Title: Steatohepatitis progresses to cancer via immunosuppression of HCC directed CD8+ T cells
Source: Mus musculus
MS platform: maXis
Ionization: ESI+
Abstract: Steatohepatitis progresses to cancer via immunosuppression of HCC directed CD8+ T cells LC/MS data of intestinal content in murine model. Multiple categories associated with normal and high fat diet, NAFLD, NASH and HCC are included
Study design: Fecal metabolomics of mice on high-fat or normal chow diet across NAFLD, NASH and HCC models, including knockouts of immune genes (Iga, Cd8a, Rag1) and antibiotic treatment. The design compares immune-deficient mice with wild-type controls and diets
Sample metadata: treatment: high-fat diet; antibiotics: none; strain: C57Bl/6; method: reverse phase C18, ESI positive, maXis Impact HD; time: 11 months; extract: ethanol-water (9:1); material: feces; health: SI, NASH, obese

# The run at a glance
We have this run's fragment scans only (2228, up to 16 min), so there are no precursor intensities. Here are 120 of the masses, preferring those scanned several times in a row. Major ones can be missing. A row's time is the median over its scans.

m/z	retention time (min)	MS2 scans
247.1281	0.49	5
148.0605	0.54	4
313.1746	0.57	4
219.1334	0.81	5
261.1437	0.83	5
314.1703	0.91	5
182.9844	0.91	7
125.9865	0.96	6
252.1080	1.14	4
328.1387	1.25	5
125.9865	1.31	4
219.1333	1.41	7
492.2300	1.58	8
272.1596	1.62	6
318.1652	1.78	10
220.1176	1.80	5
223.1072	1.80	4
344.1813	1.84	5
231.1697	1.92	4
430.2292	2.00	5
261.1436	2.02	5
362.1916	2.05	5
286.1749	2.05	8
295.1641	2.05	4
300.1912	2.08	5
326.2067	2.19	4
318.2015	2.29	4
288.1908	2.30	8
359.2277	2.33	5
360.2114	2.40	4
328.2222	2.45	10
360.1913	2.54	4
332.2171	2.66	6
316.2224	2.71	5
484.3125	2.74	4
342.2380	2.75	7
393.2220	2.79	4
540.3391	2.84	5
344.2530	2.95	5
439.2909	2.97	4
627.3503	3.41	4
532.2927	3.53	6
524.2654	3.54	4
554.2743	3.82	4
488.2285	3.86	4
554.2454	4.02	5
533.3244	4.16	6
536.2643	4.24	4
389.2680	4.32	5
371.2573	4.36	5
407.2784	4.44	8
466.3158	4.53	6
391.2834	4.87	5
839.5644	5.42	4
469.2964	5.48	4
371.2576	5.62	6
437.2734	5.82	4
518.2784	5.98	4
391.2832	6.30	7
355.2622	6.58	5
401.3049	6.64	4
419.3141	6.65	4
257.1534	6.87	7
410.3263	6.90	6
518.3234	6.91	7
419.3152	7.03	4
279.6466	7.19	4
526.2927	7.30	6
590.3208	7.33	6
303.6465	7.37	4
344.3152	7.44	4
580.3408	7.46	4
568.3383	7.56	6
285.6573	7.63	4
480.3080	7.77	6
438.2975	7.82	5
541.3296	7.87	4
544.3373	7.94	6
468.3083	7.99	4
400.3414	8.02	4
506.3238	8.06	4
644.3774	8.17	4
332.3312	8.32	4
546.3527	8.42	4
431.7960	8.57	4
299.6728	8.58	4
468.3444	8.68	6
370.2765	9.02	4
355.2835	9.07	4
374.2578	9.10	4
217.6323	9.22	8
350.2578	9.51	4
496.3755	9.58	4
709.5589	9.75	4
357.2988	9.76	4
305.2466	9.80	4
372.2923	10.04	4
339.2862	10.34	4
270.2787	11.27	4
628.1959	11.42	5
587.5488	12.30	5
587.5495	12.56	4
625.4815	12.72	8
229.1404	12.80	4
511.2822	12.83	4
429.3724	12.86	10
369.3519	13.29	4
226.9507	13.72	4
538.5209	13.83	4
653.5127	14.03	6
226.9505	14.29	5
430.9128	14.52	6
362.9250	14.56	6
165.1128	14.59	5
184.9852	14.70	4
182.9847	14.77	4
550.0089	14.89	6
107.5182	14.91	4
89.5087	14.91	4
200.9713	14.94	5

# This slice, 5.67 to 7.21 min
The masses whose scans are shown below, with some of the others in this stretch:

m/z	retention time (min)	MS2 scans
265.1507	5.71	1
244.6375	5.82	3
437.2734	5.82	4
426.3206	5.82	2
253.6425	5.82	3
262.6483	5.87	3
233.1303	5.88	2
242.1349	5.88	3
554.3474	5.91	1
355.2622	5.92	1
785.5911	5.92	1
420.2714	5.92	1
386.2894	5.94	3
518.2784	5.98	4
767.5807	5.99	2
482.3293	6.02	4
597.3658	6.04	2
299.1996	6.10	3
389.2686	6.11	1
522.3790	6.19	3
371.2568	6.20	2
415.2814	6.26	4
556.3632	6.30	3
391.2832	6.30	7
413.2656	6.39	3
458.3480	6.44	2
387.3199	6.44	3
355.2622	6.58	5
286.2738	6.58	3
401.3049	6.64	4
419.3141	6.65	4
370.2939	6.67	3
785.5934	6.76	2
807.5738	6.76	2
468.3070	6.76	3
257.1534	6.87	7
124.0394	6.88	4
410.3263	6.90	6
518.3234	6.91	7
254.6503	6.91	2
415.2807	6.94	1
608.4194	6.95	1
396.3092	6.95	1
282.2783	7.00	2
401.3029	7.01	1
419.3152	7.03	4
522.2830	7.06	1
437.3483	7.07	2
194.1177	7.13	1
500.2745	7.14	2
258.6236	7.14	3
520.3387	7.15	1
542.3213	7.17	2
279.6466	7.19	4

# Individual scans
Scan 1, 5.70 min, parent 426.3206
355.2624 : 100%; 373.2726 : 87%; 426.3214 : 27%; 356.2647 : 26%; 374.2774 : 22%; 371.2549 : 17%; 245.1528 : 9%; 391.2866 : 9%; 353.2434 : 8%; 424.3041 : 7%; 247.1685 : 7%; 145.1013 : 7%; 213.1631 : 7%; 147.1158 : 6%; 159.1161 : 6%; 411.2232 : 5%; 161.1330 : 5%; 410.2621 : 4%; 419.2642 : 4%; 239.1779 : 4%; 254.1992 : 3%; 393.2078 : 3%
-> Composition C24H44NO5+; not identified further. A better scan would help confirm this.

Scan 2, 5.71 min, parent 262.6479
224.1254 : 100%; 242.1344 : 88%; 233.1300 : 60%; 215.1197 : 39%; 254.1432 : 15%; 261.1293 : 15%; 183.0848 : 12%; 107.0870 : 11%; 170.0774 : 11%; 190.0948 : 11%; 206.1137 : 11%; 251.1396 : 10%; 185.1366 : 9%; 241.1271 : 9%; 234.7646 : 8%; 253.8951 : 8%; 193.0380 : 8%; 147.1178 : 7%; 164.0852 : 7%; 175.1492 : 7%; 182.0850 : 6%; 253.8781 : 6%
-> Unknown.

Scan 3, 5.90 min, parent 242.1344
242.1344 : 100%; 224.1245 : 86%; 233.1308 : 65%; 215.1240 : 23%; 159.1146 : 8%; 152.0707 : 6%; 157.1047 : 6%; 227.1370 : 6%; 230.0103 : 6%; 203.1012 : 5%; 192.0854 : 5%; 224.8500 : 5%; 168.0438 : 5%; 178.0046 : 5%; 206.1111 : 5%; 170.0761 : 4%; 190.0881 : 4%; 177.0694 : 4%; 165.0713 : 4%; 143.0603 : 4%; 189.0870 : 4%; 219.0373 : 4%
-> Neutral losses: H2O to 224.1245, HCN to 215.1240.

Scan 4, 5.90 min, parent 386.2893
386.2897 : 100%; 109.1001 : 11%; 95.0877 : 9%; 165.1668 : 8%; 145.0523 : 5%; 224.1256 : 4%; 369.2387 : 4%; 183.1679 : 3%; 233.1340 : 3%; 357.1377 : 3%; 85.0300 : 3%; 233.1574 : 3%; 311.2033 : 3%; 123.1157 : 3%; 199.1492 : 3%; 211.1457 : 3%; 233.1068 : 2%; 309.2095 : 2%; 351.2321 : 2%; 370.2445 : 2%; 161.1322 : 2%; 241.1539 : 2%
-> Best ion formula, uncertain: C21H40NO5+. A better scan would help confirm this.

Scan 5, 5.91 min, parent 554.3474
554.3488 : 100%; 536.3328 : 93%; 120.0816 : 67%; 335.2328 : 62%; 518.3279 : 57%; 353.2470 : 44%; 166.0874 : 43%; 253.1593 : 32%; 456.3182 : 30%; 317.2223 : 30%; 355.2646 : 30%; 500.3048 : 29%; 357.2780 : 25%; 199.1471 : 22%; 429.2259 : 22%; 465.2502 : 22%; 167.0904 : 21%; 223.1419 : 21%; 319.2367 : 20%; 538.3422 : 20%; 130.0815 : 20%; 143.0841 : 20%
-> Composition C33H48NO6+; not identified further. A better scan would help confirm this.

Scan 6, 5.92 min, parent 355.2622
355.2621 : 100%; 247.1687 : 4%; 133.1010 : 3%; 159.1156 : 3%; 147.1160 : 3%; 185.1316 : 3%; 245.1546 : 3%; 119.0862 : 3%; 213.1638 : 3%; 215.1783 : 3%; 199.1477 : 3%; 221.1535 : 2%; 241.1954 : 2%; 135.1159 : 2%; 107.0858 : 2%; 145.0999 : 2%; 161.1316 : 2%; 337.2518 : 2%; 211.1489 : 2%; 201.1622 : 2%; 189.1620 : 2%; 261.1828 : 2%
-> C24H35O2+; most likely C24H38O4 as [M+H-2H2O]+. No structure assigned.

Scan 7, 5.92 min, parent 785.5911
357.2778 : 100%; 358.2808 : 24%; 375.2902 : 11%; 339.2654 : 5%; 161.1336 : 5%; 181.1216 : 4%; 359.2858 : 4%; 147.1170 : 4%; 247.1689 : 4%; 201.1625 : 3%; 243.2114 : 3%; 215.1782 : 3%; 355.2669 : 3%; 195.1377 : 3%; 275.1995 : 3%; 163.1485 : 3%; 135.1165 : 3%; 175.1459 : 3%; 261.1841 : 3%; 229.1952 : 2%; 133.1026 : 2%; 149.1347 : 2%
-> Composition C48H81O8+; not identified further.

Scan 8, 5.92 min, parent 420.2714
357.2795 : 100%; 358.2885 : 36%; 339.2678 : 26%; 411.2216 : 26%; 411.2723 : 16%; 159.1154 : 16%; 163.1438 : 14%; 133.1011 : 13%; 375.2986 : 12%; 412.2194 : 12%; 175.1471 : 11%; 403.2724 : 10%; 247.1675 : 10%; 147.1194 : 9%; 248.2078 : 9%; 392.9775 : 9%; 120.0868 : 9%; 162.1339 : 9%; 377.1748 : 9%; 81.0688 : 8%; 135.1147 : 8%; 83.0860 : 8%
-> Small ions: 163.1438 C7H19N2O2+, 133.1011 C10H13+, 83.0860 C6H11+.

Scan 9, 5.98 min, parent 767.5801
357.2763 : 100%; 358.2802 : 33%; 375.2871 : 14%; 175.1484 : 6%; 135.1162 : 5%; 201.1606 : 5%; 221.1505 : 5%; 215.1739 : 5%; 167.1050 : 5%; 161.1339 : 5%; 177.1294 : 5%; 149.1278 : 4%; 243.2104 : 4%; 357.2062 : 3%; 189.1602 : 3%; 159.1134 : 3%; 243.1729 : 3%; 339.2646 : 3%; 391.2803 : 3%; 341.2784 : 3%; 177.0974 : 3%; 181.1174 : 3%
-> Best ion formula, uncertain: C48H79O7+. This ion alone may not settle the call.

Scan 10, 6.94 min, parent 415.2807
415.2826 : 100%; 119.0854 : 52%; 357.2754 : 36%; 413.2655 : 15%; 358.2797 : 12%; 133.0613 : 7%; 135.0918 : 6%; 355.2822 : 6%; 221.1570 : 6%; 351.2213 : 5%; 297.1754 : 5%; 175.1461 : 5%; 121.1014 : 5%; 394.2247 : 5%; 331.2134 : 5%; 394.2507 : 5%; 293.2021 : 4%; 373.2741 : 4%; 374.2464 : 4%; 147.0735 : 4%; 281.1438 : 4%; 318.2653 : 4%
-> Best ion formula, uncertain: C24H40NaO4+.

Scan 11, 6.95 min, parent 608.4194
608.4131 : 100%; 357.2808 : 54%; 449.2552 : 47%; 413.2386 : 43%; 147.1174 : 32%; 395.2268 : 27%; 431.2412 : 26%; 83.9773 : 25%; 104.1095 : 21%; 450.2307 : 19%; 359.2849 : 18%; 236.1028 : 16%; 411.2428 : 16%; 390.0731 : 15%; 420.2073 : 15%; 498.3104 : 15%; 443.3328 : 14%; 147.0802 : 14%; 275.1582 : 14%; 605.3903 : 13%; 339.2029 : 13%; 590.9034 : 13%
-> Small ions: 147.1174 C11H15+.

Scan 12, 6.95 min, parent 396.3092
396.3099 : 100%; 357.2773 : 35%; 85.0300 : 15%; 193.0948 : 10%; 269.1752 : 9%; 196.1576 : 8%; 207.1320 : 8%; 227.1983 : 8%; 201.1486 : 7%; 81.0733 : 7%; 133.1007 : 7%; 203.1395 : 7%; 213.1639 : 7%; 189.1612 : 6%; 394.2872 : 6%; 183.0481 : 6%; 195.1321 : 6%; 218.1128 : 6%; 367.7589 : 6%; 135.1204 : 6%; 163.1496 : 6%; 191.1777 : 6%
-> Best ion formula, uncertain: C23H42NO4+. A better scan would help confirm this.

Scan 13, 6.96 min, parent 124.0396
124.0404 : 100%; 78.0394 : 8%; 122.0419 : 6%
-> Best ion formula, uncertain: C6H6NO2+. A better scan would help confirm this.

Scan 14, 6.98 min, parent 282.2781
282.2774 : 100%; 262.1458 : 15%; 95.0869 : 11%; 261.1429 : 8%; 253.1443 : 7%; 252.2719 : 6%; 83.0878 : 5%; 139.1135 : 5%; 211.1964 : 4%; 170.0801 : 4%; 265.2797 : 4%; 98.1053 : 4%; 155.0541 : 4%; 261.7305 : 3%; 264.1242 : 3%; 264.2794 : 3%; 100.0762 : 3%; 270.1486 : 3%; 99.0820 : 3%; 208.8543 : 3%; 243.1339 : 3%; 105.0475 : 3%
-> Small ions: 100.0762 C5H10NO+.

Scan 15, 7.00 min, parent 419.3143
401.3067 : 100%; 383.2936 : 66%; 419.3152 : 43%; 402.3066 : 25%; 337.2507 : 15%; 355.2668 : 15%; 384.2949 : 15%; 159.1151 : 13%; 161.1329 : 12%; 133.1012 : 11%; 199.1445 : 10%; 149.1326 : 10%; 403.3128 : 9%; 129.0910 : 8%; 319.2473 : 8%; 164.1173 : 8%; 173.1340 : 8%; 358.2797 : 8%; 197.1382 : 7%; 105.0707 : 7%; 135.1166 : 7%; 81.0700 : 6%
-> Composition C26H43O4+; not identified further. A better scan would help confirm this.
Peaks: 419.3152 C26H43O4+ precursor; 401.3067 C26H41O3+; 383.2936 C26H39O2+; 161.1329 C12H17+; 149.1326 C11H17+; 135.1166 C10H15+; 133.1012 C10H13+; 129.0910 C7H13O2+; 105.0707 C8H9+; 81.0700 C6H9+
Chance of each structure for C26H42O4 [M+H]+: CCC1C(=O)C2C3CCC(C(C)CCC(=O)O)C3(C)CCC2C2(C)CCC(O)CC12, p=9%; CC=C1C(O)C2C(CCC3(C)C(C(C)CCC(=O)O)CCC23)C2(C)CCC(O)CC12, p=3%; other, p=88%

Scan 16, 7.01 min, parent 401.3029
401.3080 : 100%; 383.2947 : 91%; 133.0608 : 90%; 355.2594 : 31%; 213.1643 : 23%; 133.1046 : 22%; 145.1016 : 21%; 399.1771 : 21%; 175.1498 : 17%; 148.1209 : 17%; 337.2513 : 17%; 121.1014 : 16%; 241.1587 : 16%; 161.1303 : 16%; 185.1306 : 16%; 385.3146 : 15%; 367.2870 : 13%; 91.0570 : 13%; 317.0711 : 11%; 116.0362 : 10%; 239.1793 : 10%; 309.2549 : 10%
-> Composition C26H41O3+; not identified further. A better scan would help confirm this.

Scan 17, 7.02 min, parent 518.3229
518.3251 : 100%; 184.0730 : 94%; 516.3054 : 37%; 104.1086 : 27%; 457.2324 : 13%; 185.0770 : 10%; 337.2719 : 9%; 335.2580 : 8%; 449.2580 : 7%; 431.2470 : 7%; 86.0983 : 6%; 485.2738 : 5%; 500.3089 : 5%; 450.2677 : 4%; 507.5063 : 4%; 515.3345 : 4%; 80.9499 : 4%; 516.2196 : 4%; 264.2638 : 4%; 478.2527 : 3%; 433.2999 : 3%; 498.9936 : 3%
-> A weak lead: LPC 18:3, C26H48NO7P, [M+H]+. A better scan would help confirm this.
Peaks: 518.3251 C26H49NO7P+ precursor; 335.2580 C21H35O3+; 184.0730 C5H15NO4P+

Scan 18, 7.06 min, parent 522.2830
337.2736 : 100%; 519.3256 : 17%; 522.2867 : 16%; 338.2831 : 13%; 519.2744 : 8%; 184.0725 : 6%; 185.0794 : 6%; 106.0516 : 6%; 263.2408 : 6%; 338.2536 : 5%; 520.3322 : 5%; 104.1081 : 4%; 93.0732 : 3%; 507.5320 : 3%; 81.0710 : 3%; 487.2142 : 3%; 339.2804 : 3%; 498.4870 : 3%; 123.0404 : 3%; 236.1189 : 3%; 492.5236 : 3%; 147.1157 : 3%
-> A weak lead: LPS 18:2, C24H44NO9P, [M+H]+. A better scan would help confirm this.
Peaks: 522.2867 C24H45NO9P+ precursor; 338.2831 C17H41NO3P+; 338.2536 C16H36NO6+; 337.2736 C21H37O3+

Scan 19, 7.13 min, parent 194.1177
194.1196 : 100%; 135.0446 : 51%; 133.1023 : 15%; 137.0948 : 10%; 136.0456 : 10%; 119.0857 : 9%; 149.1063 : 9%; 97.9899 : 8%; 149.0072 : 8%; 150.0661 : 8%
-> Ranked ion formulas (unconfirmed): C11H16NO2+ 0.11. Neutral losses: C3H9N to 135.0446, C2H5NO2 to 119.0857. Small ions: 119.0857 C9H11+.

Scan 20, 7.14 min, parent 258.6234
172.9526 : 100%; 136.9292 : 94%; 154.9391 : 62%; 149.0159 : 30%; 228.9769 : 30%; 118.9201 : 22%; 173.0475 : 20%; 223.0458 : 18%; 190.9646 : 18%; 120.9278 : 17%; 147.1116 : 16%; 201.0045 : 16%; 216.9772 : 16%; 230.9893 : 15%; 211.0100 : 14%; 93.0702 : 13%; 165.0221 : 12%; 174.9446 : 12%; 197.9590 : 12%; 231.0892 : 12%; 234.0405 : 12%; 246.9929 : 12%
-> Likely inorganic or metal-containing ion. A better scan would help confirm this.

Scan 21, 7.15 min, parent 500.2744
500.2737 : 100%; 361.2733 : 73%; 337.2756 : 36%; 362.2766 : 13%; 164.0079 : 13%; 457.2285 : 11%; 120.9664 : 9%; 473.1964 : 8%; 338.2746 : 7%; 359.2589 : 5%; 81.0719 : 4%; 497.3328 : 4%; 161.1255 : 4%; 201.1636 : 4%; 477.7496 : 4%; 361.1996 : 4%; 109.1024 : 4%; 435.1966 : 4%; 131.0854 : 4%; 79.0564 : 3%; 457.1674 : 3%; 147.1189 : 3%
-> A weak lead: LPE 18:2, C23H44NO7P, [M+Na]+. A better scan would help confirm this.
Peaks: 500.2737 C23H44NNaO7P+ precursor; 361.2733 C21H38NaO3+; 337.2756 C21H37O3+; 201.1636 C15H21+; 164.0079 C2H8NNaO4P+; 131.0854 C10H11+

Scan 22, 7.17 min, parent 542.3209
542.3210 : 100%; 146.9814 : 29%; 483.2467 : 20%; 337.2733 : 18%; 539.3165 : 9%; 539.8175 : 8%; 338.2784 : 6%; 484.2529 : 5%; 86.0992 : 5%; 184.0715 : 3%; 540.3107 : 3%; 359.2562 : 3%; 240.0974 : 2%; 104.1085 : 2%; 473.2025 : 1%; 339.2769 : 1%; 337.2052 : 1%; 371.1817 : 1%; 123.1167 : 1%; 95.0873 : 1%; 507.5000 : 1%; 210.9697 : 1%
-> C26H50NNaO7P+; most likely C26H50NO7P as [M+Na]+. No structure assigned.

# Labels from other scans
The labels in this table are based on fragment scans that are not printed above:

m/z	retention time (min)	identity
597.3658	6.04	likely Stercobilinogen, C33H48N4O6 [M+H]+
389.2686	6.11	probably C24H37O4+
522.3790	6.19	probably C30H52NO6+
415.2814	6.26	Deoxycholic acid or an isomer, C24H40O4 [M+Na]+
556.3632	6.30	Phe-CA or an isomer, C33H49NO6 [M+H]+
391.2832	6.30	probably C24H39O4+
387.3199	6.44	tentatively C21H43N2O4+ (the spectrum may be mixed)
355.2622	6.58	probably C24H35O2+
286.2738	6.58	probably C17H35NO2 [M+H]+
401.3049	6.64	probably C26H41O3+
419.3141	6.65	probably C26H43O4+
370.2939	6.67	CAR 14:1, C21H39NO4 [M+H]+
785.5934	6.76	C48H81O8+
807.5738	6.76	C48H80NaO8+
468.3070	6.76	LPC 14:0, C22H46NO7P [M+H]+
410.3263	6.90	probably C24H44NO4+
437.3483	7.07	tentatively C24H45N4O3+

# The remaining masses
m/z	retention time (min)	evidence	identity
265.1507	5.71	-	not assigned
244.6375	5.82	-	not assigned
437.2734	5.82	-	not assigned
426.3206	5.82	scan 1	probably C24H44NO5+
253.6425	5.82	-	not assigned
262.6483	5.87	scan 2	not assigned
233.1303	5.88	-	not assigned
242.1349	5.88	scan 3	not assigned
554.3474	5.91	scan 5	probably C33H48NO6+
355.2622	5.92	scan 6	probably C24H38O4 [M+H-2H2O]+
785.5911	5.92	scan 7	probably C48H81O8+
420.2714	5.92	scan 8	not assigned
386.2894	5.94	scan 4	tentatively C21H40NO5+
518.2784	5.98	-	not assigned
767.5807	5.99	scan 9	tentatively C48H79O7+
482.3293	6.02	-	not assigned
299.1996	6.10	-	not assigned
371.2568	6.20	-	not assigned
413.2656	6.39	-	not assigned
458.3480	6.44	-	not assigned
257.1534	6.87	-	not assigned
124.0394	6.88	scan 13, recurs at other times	tentatively C6H6NO2+ (perhaps background, or a peak's tail)
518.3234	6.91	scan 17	tentatively LPC 18:3, C26H48NO7P [M+H]+
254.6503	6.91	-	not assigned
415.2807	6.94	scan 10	tentatively C24H40NaO4+
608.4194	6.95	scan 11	not assigned
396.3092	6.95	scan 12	tentatively C23H42NO4+
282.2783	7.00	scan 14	not assigned
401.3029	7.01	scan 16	probably C26H41O3+
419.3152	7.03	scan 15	probably C26H43O4+
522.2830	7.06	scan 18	tentatively LPS 18:2, C24H44NO9P [M+H]+
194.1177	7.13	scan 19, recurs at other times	not assigned (perhaps background, or a peak's tail)
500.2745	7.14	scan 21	tentatively LPE 18:2, C23H44NO7P [M+Na]+
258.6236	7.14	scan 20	probably an inorganic or metal-containing ion
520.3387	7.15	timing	probably [M+H]+ of the molecule that gives 542.3213 (C26H50NO7P)
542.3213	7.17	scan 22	probably C26H50NO7P [M+Na]+
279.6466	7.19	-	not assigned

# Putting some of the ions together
- At 7.17 min, 2 masses probably come from one molecule, C26H50NO7P: 542.3213 [M+Na]+ and 520.3387 [M+H]+.